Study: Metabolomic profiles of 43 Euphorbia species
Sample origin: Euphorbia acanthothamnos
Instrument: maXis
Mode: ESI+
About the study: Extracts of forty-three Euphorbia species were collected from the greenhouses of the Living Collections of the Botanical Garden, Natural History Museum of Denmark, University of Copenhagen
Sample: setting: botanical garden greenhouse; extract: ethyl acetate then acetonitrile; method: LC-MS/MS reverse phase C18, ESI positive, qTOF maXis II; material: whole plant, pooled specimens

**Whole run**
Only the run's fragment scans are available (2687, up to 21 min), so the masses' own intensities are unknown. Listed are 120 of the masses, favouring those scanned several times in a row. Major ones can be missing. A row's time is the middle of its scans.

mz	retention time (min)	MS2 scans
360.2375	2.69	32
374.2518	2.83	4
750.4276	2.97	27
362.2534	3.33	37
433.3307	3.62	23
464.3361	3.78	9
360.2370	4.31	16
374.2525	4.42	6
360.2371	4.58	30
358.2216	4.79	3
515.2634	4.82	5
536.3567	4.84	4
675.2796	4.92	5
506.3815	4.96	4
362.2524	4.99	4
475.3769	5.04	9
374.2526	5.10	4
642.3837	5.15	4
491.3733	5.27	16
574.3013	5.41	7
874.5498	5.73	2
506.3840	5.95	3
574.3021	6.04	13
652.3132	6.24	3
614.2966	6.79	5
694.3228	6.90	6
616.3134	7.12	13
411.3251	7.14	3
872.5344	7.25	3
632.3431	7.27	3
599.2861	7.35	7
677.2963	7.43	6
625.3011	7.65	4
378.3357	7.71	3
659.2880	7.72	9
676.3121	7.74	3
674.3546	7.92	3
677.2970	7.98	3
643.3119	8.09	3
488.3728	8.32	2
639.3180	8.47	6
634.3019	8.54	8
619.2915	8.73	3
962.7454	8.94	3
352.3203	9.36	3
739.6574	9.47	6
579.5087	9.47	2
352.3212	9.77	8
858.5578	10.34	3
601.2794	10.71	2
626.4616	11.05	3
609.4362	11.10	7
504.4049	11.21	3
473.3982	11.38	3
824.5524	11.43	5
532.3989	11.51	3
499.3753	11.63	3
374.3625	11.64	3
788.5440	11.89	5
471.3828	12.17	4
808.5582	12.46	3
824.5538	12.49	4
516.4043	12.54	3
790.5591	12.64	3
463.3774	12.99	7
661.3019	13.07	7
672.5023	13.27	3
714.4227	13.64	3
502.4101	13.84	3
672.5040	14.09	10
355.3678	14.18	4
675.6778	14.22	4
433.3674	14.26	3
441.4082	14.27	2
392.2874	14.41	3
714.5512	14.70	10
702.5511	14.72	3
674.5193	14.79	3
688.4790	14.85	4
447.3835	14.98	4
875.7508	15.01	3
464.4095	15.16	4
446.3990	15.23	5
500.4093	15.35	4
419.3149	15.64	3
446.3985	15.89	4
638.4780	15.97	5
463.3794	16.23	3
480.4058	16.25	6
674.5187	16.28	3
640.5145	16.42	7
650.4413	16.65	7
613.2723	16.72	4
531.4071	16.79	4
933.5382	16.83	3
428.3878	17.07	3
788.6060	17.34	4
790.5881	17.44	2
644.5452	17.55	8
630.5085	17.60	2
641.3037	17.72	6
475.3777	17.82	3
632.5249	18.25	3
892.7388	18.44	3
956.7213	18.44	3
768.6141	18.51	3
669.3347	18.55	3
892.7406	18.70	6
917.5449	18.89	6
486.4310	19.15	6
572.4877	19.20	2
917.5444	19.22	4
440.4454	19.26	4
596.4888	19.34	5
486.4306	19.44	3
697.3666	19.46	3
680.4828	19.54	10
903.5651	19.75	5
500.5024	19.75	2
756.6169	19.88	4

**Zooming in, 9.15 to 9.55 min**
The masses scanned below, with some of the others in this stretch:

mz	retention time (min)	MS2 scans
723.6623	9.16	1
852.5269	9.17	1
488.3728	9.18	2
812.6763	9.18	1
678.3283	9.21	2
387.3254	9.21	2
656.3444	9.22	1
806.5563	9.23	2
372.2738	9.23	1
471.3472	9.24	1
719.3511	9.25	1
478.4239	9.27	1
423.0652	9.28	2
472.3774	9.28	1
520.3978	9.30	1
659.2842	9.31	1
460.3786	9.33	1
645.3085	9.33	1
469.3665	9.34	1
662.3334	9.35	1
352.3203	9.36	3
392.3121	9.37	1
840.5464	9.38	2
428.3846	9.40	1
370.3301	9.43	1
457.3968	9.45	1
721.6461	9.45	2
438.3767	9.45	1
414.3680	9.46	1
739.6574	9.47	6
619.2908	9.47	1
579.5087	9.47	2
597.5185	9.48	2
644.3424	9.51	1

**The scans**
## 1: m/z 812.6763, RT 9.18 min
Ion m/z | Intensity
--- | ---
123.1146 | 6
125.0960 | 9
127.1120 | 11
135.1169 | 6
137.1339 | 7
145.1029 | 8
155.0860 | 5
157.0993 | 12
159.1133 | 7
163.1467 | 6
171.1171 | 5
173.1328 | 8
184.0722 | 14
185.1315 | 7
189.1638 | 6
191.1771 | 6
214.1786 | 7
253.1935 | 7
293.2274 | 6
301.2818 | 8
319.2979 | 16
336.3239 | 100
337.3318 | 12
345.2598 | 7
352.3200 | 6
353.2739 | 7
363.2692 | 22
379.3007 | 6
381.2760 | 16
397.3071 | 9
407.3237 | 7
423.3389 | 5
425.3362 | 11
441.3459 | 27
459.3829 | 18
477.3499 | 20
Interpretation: Tentative composition C51H90NO6+. Estimated probability 0.74. Likely class: Glycerolipids.
Peak assignments:
397.3071 C27H41O2+
381.2760 C26H37O2+
352.3200 C22H42NO2+
345.2598 C19H37O5+
336.3239 C22H42NO+
319.2979 C22H39O+
253.1935 C19H25+
214.1786 C12H24NO2+
185.1315 C14H17+
163.1467 C12H19+
157.0993 C12H13+
135.1169 C10H15+
125.0960 C8H13O+

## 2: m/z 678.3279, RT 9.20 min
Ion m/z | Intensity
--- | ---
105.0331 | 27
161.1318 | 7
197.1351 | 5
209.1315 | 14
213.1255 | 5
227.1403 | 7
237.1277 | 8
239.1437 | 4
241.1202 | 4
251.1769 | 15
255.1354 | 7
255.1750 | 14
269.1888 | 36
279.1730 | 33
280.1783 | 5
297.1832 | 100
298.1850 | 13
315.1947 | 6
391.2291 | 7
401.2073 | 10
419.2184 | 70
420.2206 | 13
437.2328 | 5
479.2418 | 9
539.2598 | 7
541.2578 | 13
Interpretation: Tentative composition C38H48NO10+. Estimated probability 0.56.
Peak assignments:
541.2578 C37H35NO3+•
539.2598 C31H39O8+
419.2184 C27H31O4+
401.2073 C27H29O3+
391.2291 C19H35O8+
315.1947 C20H27O3+
297.1832 C20H25O2+
279.1730 C20H23O+
269.1888 C19H25O+
255.1354 C17H19O2+
251.1769 C19H23+
241.1202 C16H17O2+
213.1255 C15H17O+
209.1315 C16H17+
105.0331 C7H5O+

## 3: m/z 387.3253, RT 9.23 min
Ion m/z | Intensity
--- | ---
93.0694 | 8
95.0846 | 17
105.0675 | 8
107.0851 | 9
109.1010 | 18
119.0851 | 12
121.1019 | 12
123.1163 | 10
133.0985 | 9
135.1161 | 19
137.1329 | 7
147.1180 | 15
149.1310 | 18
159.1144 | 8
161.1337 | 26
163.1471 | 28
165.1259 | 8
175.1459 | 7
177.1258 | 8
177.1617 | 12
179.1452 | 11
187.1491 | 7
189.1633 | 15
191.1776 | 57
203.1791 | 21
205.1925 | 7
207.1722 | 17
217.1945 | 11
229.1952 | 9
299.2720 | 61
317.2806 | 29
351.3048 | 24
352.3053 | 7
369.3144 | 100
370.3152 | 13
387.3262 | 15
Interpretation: Ion C26H43O2+, likely [M+H]+ of C26H42O2; structure open. Estimated probability 0.86.
Peak assignments:
387.3262 C26H43O2+ (precursor)
369.3144 C26H41O+
317.2806 C22H37O+
299.2720 C22H35+
217.1945 C16H25+
207.1722 C14H23O+
203.1791 C15H23+
191.1776 C14H23+
189.1633 C14H21+
177.1617 C13H21+
177.1258 C12H17O+
165.1259 C11H17O+
163.1471 C12H19+
149.1310 C11H17+
135.1161 C10H15+
123.1163 C9H15+
119.0851 C9H11+
109.1010 C8H13+
107.0851 C8H11+
95.0846 C7H11+
93.0694 C7H9+

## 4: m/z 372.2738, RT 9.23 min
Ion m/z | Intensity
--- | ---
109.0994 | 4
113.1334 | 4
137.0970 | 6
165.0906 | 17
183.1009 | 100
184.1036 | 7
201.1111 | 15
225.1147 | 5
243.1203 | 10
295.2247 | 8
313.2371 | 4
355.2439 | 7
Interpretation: Ranked ion formulas (unconfirmed): C20H38NO5+, score 0.89. Top candidate: [M+NH4]+ of C20H34O5. Assuming C20H38NO5+: peaks explained: 295.2247 C18H31O3+, 243.1203 C12H19O5+, 201.1111 C10H17O4+, 183.1009 C10H15O3+, 165.0906 C10H13O2+. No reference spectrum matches.

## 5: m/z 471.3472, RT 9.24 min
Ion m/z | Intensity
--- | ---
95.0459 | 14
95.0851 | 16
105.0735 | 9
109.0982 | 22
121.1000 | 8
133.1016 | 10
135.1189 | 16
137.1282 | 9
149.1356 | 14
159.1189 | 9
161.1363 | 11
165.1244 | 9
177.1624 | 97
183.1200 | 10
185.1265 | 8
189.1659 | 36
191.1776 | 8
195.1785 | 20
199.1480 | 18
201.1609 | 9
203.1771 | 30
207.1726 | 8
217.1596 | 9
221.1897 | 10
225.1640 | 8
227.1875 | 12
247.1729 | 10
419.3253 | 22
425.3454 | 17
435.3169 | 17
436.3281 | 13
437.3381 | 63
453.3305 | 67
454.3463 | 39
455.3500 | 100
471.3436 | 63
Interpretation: The ion is C30H47O4+.

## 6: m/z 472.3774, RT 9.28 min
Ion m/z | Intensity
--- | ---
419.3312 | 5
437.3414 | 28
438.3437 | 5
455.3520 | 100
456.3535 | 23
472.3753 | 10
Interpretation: Tentative composition C30H50NO3+. Another ion of the same compound would help confirm this.

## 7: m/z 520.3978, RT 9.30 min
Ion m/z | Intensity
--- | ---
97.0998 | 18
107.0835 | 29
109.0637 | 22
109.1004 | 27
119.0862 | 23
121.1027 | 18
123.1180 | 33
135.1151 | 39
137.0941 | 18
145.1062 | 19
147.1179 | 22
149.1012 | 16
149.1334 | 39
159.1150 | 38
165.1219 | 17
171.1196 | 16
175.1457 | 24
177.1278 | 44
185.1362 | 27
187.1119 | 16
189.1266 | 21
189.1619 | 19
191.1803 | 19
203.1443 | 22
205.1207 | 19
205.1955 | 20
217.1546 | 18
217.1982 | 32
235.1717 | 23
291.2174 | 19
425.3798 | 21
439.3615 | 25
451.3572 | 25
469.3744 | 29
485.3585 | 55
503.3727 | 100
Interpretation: Tentative composition C31H54NO5+.

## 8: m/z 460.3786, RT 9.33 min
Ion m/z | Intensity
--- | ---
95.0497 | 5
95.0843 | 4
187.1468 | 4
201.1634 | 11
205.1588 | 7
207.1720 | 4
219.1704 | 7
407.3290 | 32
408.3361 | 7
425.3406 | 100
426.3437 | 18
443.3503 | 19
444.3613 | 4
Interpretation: Ion C29H50NO3+, likely [M+NH4]+ of C29H46O3; structure open. Estimated probability 0.92.
Peak assignments:
443.3503 C29H47O3+
425.3406 C29H45O2+
407.3290 C29H43O+
201.1634 C15H21+
187.1468 C14H19+
95.0843 C7H11+

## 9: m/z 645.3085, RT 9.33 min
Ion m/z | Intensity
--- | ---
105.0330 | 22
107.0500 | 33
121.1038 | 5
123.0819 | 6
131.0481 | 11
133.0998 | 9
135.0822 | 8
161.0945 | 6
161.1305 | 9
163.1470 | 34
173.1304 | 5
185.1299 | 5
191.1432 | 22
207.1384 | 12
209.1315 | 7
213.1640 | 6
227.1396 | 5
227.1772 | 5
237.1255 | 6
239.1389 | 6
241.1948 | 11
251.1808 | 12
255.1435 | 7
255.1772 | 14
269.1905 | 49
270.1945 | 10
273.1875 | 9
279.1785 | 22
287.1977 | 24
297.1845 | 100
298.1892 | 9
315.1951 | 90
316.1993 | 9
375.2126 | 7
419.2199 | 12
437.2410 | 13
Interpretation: Small ions: 163.1470 C12H19+, 133.0998 C10H13+. No confident formula. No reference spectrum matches.

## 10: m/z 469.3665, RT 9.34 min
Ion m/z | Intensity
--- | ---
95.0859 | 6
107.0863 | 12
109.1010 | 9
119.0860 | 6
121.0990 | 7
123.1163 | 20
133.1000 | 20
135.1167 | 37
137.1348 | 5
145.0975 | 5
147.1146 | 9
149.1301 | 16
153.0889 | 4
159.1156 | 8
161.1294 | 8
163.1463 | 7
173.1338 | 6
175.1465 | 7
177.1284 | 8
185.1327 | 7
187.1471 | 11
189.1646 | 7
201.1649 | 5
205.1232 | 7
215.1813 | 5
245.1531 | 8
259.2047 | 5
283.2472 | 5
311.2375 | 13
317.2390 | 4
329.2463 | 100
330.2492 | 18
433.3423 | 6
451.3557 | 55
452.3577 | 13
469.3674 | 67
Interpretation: The ion is C31H49O3+. Estimated probability 1.00.
Peak assignments:
469.3674 C31H49O3+ (precursor)
451.3557 C31H47O2+
433.3423 C31H45O+
329.2463 C22H33O2+
259.2047 C18H27O+
245.1531 C16H21O2+
187.1471 C14H19+
175.1465 C13H19+
163.1463 C12H19+
159.1156 C12H15+
135.1167 C10H15+
133.1000 C10H13+
123.1163 C9H15+
109.1010 C8H13+
95.0859 C7H11+

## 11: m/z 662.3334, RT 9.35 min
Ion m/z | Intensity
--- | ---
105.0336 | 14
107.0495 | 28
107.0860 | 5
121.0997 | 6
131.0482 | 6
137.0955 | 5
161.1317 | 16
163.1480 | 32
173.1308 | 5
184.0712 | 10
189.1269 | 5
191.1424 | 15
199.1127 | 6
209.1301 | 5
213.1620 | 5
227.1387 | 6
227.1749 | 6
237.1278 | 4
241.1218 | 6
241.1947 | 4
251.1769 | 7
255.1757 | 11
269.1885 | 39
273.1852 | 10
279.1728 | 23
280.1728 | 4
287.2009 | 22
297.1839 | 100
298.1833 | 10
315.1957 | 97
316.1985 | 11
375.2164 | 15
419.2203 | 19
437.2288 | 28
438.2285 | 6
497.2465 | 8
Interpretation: The ion is C38H48NO9+. Estimated probability 0.99.
Peak assignments:
497.2465 C36H33O2+
437.2288 C27H33O5+
419.2203 C27H31O4+
375.2164 C25H29NO2+•
315.1957 C23H25N+•
298.1833 C12H28NO7+
297.1839 C20H25O2+
280.1728 C12H26NO6+
279.1728 C20H23O+
269.1885 C19H25O+
251.1769 C19H23+
241.1218 C16H17O2+
213.1620 C16H21+
191.1424 C13H19O+
189.1269 C13H17O+
173.1308 C13H17+
163.1480 C12H19+
137.0955 C9H13O+
131.0482 C9H7O+
105.0336 C7H5O+

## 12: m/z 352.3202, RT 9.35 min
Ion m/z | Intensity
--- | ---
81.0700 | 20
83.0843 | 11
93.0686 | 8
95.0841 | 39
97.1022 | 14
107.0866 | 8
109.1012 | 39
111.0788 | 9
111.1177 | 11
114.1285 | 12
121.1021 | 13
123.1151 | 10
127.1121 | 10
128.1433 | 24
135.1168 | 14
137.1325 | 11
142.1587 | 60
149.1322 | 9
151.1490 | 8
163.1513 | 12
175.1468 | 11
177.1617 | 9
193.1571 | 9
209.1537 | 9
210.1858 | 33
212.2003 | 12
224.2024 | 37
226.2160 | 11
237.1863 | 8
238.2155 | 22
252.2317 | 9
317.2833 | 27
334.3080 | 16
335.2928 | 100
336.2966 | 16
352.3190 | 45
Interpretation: The ion is C22H42NO2+. Estimated probability 0.95.
Peak assignments:
352.3190 C22H42NO2+ (precursor)
335.2928 C22H39O2+
334.3080 C22H40NO+
317.2833 C22H37O+
252.2317 C16H30NO+
238.2155 C15H28NO+
226.2160 C14H28NO+
212.2003 C13H26NO+
193.1571 C13H21O+
177.1617 C13H21+
175.1468 C13H19+
149.1322 C11H17+
142.1587 C9H20N+
137.1325 C10H17+
135.1168 C10H15+
128.1433 C8H18N+
123.1151 C9H15+
111.0788 C7H11O+
109.1012 C8H13+
95.0841 C7H11+
93.0686 C7H9+
83.0843 C6H11+
81.0700 C6H9+

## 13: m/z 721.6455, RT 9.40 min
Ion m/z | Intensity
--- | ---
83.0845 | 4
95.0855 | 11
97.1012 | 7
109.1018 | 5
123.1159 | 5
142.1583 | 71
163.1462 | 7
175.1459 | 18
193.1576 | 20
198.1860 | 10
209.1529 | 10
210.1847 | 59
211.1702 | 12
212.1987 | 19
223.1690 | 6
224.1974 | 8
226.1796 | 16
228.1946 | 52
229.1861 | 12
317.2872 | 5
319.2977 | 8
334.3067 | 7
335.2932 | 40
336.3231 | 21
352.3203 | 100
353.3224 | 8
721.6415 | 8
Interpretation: Small ions: 142.1583 C9H20N+, 97.1012 C7H13+, 95.0855 C7H11+. Ranked ion formulas (unconfirmed): C44H85N2O5+, score 0.24. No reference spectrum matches.

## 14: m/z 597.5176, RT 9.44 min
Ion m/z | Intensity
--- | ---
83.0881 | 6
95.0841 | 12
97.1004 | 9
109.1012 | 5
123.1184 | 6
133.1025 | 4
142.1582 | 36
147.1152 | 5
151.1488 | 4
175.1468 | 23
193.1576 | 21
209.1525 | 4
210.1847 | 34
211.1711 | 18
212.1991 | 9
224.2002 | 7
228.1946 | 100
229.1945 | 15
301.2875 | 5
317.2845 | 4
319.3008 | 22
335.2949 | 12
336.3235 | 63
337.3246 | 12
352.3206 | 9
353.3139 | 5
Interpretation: Small ions: 142.1582 C9H20N+, 109.1012 C8H13+, 97.1004 C7H13+. Ranked ion formulas (unconfirmed): C35H69N2O5+, score 0.28. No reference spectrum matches.

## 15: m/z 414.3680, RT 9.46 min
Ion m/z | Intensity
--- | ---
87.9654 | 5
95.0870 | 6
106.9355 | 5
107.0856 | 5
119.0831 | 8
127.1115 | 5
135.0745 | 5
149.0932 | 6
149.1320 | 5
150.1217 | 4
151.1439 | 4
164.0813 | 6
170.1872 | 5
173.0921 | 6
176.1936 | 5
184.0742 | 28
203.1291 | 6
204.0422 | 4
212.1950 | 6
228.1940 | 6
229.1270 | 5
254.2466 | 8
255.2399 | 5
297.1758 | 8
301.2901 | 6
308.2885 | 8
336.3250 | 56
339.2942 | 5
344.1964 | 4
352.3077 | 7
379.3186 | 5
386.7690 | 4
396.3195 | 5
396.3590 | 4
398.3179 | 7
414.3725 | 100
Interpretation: Ranked ion formulas (unconfirmed): C23H48N3O3+, score 0.81. Top candidate: [M+H]+ of C23H47N3O3. Assuming C23H48N3O3+: assigned product ions: 336.3250 C22H42NO+, 254.2466 C16H32NO+, 228.1940 C13H26NO2+, 149.1320 C11H17+, 127.1115 C8H15O+, 107.0856 C8H11+. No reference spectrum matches.

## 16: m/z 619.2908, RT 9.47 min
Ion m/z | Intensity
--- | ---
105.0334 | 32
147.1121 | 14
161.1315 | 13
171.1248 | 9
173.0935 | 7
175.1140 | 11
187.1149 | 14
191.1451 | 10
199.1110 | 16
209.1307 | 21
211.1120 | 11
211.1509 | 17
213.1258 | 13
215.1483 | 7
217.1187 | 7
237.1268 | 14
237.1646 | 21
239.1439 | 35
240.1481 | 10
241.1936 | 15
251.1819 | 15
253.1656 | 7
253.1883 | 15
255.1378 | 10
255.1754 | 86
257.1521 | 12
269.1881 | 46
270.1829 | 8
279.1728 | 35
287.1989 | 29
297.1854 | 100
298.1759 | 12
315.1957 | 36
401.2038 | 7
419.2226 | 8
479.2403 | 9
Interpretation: Tentative composition C36H43O9+.

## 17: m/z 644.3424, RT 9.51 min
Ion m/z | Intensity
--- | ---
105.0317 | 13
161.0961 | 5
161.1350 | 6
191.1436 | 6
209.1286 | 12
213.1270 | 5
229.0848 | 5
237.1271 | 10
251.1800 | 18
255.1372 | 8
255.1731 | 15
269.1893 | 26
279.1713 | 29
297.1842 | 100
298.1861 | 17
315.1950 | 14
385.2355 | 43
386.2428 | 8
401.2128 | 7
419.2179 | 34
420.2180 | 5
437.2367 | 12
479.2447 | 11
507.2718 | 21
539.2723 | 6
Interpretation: Ion C35H50NO10+, likely [M+NH4]+ of C35H46O10; structure open. Estimated probability 0.77.
Peak assignments:
507.2718 C31H39O6+
437.2367 C20H37O10+
419.2179 C27H31O4+
401.2128 C20H33O8+
385.2355 C24H33O4+
315.1950 C23H25N+•
297.1842 C20H25O2+
279.1713 C20H23O+
269.1893 C19H25O+
255.1731 C18H23O+
255.1372 C17H19O2+
229.0848 C14H13O3+
213.1270 C15H17O+

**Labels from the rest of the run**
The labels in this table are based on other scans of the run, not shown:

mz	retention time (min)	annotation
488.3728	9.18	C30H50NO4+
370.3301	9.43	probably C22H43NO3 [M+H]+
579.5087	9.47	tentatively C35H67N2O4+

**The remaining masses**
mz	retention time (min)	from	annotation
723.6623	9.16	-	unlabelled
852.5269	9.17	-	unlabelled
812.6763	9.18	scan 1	tentatively C51H90NO6+
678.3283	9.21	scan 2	tentatively C38H48NO10+
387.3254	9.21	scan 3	probably C26H42O2 [M+H]+
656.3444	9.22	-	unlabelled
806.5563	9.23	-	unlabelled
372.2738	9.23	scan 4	unlabelled
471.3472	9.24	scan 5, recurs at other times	probably C30H47O4+ (perhaps background, or a peak's tail)
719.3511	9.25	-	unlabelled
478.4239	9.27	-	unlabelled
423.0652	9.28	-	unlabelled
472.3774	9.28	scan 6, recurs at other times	tentatively C30H50NO3+ (perhaps background, or a peak's tail)
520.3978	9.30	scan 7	tentatively C31H54NO5+
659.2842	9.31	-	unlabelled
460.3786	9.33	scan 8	probably C29H46O3 [M+NH4]+
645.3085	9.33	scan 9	unlabelled
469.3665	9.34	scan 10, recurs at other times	C31H49O3+ (perhaps background, or a peak's tail)
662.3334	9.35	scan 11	C38H48NO9+
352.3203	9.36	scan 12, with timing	probably [M+H-H2O]+ of the molecule that gives 370.3301 (C22H43NO3)
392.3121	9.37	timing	probably [M+Na]+ of the molecule that gives 370.3301 (C22H43NO3)
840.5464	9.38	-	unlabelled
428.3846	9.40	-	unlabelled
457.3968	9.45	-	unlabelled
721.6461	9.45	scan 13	unlabelled
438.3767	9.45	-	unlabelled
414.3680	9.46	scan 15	unlabelled
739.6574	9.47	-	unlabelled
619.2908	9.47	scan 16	tentatively C36H43O9+
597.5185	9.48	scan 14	unlabelled
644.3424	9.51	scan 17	probably C35H46O10 [M+NH4]+

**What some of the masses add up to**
- At 9.43 min, 3 masses probably come from one molecule, C22H43NO3: 370.3301 [M+H]+, 392.3121 [M+Na]+ and 352.3203 [M+H-H2O]+.